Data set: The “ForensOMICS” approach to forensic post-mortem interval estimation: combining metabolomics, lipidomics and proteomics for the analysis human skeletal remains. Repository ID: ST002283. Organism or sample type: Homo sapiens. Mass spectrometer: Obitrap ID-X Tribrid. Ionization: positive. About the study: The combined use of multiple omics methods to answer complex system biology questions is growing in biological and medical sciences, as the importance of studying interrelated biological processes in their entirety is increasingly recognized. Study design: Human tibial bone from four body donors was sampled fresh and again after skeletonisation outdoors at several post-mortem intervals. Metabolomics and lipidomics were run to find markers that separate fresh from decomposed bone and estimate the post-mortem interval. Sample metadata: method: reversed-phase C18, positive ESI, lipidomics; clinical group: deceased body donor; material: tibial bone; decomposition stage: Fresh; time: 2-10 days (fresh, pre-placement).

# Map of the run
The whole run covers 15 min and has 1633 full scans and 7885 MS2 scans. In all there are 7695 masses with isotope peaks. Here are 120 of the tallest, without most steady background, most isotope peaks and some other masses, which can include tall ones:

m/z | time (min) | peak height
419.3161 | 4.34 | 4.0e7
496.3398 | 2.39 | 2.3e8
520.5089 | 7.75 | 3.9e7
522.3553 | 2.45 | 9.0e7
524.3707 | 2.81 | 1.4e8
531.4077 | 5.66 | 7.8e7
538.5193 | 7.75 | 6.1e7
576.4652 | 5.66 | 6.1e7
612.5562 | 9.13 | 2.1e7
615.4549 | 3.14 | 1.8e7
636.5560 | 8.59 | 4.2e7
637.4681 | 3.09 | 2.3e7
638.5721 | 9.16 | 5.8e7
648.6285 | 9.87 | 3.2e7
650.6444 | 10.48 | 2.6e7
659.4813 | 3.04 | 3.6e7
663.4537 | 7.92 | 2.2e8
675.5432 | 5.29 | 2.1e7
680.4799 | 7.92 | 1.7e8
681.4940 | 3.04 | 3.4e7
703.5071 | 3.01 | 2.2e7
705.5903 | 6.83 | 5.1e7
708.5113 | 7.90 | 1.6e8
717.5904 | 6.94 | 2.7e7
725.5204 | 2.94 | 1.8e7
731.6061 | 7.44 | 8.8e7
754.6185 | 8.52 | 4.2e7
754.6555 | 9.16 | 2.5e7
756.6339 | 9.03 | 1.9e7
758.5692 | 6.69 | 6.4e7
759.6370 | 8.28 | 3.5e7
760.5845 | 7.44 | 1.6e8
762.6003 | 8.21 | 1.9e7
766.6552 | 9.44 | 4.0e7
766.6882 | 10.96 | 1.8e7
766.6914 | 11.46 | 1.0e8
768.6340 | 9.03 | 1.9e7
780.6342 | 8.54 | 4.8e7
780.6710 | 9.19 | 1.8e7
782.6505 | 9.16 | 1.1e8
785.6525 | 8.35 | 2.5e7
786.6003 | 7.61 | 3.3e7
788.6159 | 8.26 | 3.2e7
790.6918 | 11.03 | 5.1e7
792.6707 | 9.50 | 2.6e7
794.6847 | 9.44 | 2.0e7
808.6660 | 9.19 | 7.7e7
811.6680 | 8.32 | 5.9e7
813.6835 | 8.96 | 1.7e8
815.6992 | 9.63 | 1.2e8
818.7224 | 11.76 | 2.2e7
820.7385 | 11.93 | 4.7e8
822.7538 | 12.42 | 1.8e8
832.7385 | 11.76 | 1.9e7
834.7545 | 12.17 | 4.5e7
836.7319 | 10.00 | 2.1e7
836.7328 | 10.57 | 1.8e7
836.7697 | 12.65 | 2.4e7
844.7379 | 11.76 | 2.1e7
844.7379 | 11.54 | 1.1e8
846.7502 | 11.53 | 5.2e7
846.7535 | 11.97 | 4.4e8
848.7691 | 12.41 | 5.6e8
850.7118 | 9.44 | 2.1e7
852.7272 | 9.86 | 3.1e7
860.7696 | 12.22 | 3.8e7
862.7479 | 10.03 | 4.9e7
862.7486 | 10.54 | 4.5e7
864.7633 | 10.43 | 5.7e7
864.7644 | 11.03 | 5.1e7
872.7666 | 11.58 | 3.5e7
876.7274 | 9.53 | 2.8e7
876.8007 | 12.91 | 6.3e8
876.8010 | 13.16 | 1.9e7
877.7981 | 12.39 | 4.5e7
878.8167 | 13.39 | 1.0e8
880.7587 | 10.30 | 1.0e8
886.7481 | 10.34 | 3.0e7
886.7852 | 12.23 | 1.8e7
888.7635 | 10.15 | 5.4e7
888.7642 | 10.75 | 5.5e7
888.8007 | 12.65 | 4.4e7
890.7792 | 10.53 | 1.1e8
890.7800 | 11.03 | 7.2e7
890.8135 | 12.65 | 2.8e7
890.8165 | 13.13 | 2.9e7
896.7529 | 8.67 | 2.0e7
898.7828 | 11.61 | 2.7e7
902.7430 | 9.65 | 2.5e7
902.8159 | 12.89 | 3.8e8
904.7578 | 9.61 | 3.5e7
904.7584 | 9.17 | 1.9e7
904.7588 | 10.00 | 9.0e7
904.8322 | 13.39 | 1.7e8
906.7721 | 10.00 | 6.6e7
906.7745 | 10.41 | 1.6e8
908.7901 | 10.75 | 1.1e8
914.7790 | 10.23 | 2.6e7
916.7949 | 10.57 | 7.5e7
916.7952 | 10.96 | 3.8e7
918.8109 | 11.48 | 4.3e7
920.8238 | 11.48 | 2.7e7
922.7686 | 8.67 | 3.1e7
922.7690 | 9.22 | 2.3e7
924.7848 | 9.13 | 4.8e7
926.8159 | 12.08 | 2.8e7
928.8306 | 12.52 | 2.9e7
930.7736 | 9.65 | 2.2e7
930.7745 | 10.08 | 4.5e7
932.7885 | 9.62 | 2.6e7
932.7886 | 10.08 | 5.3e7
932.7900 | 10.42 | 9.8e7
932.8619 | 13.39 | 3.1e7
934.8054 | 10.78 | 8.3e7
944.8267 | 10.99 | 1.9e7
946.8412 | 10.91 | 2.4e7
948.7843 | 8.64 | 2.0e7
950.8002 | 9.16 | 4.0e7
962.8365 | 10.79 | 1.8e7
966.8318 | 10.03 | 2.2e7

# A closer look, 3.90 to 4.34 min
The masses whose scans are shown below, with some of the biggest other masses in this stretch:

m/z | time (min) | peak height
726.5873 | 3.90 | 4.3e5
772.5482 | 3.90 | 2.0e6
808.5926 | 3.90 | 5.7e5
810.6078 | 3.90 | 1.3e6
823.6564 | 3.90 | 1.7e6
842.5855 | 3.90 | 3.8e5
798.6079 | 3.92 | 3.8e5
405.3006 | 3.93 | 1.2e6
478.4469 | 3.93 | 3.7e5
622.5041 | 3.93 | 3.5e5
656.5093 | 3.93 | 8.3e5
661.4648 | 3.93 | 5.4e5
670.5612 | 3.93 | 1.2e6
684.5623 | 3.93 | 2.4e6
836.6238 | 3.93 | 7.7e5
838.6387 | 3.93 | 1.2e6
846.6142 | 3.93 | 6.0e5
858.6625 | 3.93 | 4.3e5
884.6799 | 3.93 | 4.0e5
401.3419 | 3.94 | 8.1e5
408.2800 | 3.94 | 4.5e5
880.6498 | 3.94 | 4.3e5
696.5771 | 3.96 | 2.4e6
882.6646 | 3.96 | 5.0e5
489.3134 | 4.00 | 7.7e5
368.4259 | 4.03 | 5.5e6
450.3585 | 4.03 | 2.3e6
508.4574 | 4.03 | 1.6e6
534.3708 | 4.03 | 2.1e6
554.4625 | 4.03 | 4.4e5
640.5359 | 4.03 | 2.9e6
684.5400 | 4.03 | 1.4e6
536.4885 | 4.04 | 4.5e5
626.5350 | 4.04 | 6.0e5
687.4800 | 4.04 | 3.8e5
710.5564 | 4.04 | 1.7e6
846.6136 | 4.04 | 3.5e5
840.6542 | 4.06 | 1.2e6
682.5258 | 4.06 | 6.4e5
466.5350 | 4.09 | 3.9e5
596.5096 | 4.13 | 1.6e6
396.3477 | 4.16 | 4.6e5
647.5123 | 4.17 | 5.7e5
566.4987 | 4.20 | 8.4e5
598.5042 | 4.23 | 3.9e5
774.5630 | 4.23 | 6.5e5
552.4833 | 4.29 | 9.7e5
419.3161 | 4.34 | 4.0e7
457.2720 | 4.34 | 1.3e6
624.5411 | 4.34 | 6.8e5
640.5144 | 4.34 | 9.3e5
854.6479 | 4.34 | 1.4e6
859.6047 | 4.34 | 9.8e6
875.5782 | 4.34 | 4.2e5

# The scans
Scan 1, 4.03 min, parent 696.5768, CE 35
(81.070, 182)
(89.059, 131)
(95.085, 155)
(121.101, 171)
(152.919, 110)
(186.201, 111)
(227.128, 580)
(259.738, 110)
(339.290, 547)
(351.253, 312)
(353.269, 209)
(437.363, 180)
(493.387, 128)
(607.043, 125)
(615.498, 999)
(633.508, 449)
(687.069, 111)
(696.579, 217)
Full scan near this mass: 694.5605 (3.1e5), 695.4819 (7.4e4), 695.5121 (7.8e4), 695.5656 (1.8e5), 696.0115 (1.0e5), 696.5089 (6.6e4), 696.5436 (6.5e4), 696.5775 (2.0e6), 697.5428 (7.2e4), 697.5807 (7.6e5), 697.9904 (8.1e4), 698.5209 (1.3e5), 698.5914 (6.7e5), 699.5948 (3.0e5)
Fragment formulas: 615.498 C39H67O5+, 227.128 C12H19O4+. Ion C41H78NO7+, likely [M+NH4]+ of C41H74O7; structure open. Confidence 0.79.

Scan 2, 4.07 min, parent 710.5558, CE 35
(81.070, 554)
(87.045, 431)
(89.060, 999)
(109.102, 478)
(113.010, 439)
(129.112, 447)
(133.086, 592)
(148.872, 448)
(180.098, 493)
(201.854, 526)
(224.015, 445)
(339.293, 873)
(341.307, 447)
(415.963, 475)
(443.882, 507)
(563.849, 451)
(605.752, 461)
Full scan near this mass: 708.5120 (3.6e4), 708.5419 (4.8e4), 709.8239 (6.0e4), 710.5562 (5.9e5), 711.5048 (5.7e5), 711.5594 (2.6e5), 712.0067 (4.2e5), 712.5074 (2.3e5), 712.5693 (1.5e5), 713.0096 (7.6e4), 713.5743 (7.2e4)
Tentative composition C41H76NO8+. This scan alone may not settle the call.

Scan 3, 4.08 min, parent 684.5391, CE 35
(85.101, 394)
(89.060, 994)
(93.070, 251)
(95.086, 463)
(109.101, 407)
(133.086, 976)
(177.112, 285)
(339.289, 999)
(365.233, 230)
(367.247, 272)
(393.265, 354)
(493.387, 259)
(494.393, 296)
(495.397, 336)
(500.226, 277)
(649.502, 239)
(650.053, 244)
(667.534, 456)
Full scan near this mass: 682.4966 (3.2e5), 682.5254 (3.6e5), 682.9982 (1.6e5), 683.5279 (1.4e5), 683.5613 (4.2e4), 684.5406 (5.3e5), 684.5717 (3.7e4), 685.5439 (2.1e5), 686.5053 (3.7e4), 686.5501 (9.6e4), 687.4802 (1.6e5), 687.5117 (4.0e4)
Tentative composition C39H74NO8+. This scan alone may not settle the call. Confidence 0.72.

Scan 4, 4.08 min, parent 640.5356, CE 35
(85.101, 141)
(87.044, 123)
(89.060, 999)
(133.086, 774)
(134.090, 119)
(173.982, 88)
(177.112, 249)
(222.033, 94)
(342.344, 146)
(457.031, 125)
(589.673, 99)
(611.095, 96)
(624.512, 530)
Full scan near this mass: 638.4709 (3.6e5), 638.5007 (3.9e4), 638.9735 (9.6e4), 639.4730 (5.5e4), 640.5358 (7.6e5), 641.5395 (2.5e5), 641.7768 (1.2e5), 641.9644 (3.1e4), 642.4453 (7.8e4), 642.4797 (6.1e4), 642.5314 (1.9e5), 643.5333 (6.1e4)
Assigned ions: 87.044 C4H7O2+, 85.101 C6H13+. [M+NH4]+ of C34H70O9; a weak lead is CCCCCCCCCCCCCCCCCCOCCOCCOCCOCCOCCOCCOCCOCCO or something close to it. Confidence 0.53.

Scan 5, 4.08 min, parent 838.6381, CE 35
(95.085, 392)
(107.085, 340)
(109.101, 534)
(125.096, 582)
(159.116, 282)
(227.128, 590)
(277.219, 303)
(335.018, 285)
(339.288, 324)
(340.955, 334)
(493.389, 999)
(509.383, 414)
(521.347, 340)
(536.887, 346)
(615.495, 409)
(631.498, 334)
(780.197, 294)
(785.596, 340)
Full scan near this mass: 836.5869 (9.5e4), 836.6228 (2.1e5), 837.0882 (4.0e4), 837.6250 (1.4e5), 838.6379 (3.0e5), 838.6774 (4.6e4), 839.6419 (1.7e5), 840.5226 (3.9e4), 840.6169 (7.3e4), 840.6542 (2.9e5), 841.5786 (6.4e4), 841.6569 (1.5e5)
By mass alone: 159.116 C12H15+, 125.096 C8H13O+, 109.101 C8H13+, 107.085 C8H11+, 95.085 C7H11+.

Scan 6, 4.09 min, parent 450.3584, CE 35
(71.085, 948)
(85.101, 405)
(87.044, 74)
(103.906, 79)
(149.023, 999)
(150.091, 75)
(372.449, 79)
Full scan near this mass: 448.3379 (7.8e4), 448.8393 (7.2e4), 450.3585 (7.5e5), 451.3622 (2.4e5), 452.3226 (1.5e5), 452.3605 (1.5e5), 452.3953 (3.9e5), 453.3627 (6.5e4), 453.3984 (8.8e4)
By mass alone: 150.091 C9H12NO+, 87.044 C4H7O2+, 85.101 C6H13+, 71.085 C5H11+.

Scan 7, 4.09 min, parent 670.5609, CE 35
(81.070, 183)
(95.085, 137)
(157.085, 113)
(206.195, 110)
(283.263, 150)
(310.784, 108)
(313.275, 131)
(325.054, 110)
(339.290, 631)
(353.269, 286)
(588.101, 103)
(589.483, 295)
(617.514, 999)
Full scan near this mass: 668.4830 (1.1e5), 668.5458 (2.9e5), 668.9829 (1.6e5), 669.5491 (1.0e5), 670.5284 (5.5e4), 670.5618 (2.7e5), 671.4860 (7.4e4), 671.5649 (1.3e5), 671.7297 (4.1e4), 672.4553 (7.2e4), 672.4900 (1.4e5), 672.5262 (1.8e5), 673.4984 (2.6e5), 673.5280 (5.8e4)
Assigned ions: 617.514 C39H69O5+, 589.483 C37H65O5+, 353.269 C21H37O4+, 339.290 C21H39O3+. Tentative composition C39H76NO7+. Confidence 0.56.

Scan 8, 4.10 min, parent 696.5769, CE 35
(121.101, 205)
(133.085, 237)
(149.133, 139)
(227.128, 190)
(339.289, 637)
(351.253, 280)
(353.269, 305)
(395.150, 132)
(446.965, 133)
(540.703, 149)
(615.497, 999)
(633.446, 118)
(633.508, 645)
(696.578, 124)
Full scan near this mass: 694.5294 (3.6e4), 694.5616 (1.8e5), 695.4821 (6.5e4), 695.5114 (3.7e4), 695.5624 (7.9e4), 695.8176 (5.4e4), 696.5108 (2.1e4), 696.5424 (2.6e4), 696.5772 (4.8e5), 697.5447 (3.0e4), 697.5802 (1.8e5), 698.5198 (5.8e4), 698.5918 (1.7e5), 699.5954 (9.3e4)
Assigned ions: 633.508 C39H69O6+, 615.497 C39H67O5+, 339.289 C21H39O3+. Ion C41H78NO7+, likely [M+NH4]+ of C41H74O7; structure open. Confidence 0.79.

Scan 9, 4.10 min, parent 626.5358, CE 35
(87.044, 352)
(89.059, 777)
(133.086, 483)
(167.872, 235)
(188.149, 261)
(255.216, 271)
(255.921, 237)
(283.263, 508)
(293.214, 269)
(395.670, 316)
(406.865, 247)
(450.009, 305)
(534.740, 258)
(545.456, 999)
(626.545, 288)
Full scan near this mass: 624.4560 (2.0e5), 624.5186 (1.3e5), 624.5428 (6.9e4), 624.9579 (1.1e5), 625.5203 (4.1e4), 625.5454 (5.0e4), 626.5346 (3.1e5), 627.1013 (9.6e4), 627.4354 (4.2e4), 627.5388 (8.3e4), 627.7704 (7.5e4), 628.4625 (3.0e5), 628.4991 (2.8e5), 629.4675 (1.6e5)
By mass alone: 133.086 C6H13O3+, 89.059 C4H9O2+, 87.044 C4H7O2+. Often a marker: 133.086 (polyethylene glycol unit), 89.059 (polyethylene glycol unit); isomers are possible.

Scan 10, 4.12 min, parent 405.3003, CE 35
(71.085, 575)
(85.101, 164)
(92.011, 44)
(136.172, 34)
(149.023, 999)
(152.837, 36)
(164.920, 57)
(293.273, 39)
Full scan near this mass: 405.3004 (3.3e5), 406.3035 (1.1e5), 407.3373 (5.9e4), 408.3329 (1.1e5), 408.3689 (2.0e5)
Fragments: 149.023 C8H5O3+, 71.085 C5H11+. [M+H]+ of C25H40O4; a weak lead is 2-O-(6-methylheptyl) 1-O-nonyl benzene-1,2-dicarboxylate, CCCCCCCCCOC(=O)c1ccccc1C(=O)OCCCCCC(C)C or something close to it. Confidence 0.52. Class: Benzene and substituted derivatives.

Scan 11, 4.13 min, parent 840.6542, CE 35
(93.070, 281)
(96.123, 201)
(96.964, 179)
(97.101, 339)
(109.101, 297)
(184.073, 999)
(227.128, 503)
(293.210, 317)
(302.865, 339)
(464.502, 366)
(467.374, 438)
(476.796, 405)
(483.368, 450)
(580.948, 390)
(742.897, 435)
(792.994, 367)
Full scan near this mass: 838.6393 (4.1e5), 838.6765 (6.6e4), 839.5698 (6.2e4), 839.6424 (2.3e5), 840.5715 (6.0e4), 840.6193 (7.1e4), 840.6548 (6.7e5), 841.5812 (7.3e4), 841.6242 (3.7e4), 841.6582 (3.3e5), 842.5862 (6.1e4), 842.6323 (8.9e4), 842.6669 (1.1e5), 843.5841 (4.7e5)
By mass alone: 109.101 C8H13+, 97.101 C7H13+, 93.070 C7H9+.

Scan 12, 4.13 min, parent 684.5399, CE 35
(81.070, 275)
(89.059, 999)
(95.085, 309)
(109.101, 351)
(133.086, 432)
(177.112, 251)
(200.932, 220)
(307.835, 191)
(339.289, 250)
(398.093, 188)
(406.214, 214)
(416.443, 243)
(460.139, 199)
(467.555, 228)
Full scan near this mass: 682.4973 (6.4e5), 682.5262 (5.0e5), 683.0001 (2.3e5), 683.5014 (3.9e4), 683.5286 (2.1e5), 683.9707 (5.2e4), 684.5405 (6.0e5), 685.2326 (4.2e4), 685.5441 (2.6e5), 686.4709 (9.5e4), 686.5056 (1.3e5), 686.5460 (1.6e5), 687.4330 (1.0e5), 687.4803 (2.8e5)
Fragments: 339.289 C21H39O3+, 109.101 C8H13+, 95.085 C7H11+, 81.070 C6H9+. Tentative composition C39H74NO8+. Confidence 0.56.
Ranked candidates for C39H70O8 [M+NH4]+: Plagioneurin a, CCCCCCCCCCCCC(O)C1CCC(C(O)CC(CCCCC(O)CCCCCCCC2=CC(C)OC2=O)OC(C)=O)O1 (13%); Uvaribonin, CCCCCCCCCCCCC(O)C1CCC(C(CC(O)CCCCCCCCCC(O)CCC2=CC(C)OC2=O)OC(C)=O)O1 (5%); CCCCCCCCCCC(O)C1CCC(C2CCC(C(O)CCC(O)CCCCCCCCCC(O)CC3=CC(C)OC3=O)O2)O1 (3%); none of these (79%)

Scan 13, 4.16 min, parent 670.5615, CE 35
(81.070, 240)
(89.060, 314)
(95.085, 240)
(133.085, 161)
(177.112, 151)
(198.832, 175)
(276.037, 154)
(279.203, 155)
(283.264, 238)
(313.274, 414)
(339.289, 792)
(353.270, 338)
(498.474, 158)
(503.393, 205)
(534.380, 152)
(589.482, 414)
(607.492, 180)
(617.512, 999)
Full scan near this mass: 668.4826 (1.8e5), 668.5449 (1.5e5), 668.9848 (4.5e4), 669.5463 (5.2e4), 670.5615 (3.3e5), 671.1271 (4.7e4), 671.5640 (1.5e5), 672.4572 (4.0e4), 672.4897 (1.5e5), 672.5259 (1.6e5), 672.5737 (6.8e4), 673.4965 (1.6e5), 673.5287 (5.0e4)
Fragments: 617.512 C39H69O5+, 339.289 C21H39O3+. Ion formula C39H76NO7+; adduct and structure open. Confidence 0.98.

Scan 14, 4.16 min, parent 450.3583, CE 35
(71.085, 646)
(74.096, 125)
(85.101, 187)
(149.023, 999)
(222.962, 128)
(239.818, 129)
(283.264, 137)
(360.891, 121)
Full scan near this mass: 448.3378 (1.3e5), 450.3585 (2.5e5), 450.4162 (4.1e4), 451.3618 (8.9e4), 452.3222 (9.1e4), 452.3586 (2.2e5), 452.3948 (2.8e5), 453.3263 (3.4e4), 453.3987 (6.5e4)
By mass alone: 85.101 C6H13+, 74.096 C4H12N+, 71.085 C5H11+.

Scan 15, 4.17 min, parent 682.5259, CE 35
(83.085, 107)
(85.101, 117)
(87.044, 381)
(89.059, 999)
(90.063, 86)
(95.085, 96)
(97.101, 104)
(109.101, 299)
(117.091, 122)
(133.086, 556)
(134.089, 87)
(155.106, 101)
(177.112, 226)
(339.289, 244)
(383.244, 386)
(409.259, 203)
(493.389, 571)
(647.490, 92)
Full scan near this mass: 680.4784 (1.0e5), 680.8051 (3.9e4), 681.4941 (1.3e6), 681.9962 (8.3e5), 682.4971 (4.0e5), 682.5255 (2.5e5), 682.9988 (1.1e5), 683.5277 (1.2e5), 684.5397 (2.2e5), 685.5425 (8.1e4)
Tentative composition C39H72NO8+. This scan alone may not settle the call. Confidence 0.74. The spectrum may be mixed.

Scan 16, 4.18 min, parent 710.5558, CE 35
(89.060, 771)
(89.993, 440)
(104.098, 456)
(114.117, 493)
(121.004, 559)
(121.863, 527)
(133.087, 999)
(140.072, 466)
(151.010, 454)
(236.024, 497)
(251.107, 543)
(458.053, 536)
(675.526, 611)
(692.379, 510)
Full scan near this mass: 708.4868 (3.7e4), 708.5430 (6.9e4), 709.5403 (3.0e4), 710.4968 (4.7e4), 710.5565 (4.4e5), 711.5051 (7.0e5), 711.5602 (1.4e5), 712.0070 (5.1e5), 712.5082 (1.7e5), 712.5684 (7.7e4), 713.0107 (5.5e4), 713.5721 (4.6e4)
Tentative composition C41H76NO8+. Some main peaks are unassigned, so the spectrum may be mixed.

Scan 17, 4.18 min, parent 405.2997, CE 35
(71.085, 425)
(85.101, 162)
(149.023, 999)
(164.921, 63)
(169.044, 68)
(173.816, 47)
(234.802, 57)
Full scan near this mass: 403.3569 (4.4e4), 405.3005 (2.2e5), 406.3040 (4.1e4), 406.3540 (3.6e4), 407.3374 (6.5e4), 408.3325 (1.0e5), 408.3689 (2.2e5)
Fragment formulas: 149.023 C8H5O3+, 85.101 C6H13+, 71.085 C5H11+. [M+H]+ of C25H40O4; a weak lead is 2-O-(6-methylheptyl) 1-O-nonyl benzene-1,2-dicarboxylate, CCCCCCCCCOC(=O)c1ccccc1C(=O)OCCCCCC(C)C or something close to it. Confidence 0.52. Class: Benzene and substituted derivatives.

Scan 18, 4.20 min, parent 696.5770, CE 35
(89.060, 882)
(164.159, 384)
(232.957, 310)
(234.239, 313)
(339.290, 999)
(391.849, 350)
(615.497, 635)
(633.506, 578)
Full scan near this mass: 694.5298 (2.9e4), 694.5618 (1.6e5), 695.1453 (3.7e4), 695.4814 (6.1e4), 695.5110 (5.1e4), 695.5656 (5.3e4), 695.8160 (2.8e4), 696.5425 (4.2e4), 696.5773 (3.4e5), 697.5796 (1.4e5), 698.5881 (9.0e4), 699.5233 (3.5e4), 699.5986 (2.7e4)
Peaks explained: 633.506 C39H69O6+, 615.497 C39H67O5+, 339.290 C21H39O3+. Tentative composition C41H78NO7+. Confidence 0.64.

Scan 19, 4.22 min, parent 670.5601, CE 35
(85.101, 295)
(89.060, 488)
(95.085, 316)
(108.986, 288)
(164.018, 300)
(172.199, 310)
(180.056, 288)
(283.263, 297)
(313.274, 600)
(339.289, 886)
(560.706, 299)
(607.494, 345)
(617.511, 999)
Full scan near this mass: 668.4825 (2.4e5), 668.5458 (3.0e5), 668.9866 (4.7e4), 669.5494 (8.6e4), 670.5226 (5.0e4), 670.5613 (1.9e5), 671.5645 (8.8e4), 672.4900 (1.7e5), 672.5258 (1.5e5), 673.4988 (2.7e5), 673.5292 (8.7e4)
Ion formula C39H76NO7+; adduct and structure open. This scan alone may not settle the call. Confidence 0.96.

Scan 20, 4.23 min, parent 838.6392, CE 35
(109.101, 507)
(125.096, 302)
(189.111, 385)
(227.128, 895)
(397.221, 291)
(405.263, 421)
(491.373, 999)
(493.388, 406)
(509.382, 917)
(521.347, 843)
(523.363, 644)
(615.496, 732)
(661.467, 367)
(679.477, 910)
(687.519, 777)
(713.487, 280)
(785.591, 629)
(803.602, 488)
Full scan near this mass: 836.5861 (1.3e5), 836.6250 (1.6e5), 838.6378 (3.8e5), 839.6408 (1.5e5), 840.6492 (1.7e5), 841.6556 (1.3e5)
Mass differences fit H2O + NH3 to 803.602. By mass alone: 125.096 C8H13O+, 109.101 C8H13+.

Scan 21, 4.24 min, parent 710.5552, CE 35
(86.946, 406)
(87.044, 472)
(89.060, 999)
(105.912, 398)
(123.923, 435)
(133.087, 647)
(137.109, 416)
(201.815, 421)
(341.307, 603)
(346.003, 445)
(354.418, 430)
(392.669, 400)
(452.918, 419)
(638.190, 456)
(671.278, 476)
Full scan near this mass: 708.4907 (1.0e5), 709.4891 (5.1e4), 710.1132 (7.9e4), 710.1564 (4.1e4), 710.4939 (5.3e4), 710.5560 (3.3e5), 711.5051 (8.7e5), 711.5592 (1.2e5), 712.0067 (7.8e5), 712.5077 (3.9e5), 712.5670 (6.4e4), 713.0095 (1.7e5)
Tentative composition C41H76NO8+. Some main peaks are unassigned, so the spectrum may be mixed.

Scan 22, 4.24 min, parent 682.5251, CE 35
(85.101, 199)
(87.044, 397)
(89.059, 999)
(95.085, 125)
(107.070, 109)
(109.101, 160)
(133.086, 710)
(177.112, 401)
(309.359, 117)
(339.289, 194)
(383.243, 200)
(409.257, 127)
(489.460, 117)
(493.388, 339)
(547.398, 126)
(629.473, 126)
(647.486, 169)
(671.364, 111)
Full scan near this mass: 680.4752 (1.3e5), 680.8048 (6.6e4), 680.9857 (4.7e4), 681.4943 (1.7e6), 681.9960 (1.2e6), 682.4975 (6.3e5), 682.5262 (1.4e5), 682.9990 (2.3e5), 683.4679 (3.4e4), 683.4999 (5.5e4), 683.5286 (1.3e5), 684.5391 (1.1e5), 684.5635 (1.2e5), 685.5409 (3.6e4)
Fragments: 493.388 C30H53O5+, 87.044 C4H7O2+. Tentative composition C39H72NO8+. Confidence 0.76. The spectrum may be mixed.

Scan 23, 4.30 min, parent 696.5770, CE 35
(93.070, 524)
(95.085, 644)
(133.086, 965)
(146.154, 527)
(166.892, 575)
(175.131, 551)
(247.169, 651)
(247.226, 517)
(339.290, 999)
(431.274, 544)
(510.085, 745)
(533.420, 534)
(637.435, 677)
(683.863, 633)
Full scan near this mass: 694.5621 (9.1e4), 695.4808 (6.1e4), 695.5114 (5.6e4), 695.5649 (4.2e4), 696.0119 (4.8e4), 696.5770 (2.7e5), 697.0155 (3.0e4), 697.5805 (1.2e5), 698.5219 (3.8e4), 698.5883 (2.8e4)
Fragment formulas: 339.290 C21H39O3+, 247.169 C16H23O2+. Tentative composition C41H78NO7+. Confidence 0.76.

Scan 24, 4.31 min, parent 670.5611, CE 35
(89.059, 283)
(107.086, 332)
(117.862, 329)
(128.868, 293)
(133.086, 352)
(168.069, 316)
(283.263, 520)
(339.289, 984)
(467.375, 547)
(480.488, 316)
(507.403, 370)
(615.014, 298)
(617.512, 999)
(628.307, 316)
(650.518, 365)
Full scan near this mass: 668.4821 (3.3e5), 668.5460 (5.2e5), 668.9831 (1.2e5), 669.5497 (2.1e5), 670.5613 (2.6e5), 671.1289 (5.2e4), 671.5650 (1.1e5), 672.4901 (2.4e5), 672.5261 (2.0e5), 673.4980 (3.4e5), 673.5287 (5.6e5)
Fragment formulas: 617.512 C39H69O5+, 339.289 C21H39O3+, 283.263 C18H35O2+. Tentative composition C39H76NO7+. Confidence 0.71.

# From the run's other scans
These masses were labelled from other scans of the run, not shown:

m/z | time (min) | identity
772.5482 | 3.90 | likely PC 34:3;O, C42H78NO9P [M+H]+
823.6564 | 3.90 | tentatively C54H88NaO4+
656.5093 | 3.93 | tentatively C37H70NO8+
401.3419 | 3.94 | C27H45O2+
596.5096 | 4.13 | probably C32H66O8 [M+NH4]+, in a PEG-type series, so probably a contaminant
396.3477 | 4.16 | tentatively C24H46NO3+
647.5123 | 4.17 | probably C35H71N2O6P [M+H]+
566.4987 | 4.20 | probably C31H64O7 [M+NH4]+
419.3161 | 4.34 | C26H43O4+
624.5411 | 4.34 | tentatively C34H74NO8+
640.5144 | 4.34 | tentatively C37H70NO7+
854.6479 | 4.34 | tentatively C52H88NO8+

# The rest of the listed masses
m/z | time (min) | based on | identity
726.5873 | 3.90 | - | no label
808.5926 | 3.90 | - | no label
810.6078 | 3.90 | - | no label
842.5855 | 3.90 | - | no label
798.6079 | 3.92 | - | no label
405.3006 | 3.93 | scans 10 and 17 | tentatively 2-O-(6-methylheptyl) 1-O-nonyl benzene-1,2-dicarboxylate or an isomer, C25H40O4 [M+H]+, usually a lab contaminant
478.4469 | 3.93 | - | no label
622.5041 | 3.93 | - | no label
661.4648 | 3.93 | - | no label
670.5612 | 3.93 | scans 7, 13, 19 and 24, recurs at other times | tentatively C39H76NO7+ (perhaps background, or a peak's tail)
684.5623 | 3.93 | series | probably a PEG-type polymer or detergent, in a series with steps of C2H4O
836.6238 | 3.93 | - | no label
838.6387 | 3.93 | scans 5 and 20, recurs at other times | no label (perhaps background, or a peak's tail)
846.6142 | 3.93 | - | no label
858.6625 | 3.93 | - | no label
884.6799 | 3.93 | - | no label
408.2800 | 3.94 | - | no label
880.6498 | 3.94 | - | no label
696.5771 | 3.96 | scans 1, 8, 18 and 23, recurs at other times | probably C41H74O7 [M+NH4]+ (perhaps background, or a peak's tail)
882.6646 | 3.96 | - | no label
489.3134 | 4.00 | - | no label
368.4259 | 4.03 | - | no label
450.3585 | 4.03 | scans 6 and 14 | no label
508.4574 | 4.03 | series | probably a PEG-type polymer or detergent, in a series with steps of C2H4O
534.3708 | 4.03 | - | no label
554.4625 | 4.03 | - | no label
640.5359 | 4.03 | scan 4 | tentatively CCCCCCCCCCCCCCCCCCOCCOCCOCCOCCOCCOCCOCCOCCO or an isomer, C34H70O9 [M+NH4]+, usually a lab contaminant
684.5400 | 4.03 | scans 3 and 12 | tentatively C39H74NO8+
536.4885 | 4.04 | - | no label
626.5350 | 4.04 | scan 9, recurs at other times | no label (perhaps background, or a peak's tail)
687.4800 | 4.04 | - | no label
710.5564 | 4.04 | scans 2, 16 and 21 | tentatively C41H76NO8+
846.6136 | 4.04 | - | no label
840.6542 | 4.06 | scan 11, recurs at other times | no label (perhaps background, or a peak's tail)
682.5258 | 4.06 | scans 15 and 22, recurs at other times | tentatively C39H72NO8+ (the spectrum may be mixed) (perhaps background, or a peak's tail)
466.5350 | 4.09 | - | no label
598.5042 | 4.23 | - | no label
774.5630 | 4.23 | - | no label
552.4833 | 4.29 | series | probably a PEG-type polymer or detergent, in a series with steps of C2H4O
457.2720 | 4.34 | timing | probably [M+K]+ of the molecule that gives 419.3161 (C26H42O4)
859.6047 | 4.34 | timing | probably [2M+Na]+ of the molecule that gives 419.3161 (C26H42O4)
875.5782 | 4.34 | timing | probably [2M+K]+ of the molecule that gives 419.3161 (C26H42O4)

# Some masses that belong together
- At 4.34 min, 4 masses probably come from one molecule, C26H42O4: 419.3161 [M+H]+, 457.2720 [M+K]+, 859.6047 [2M+Na]+ and 875.5782 [2M+K]+.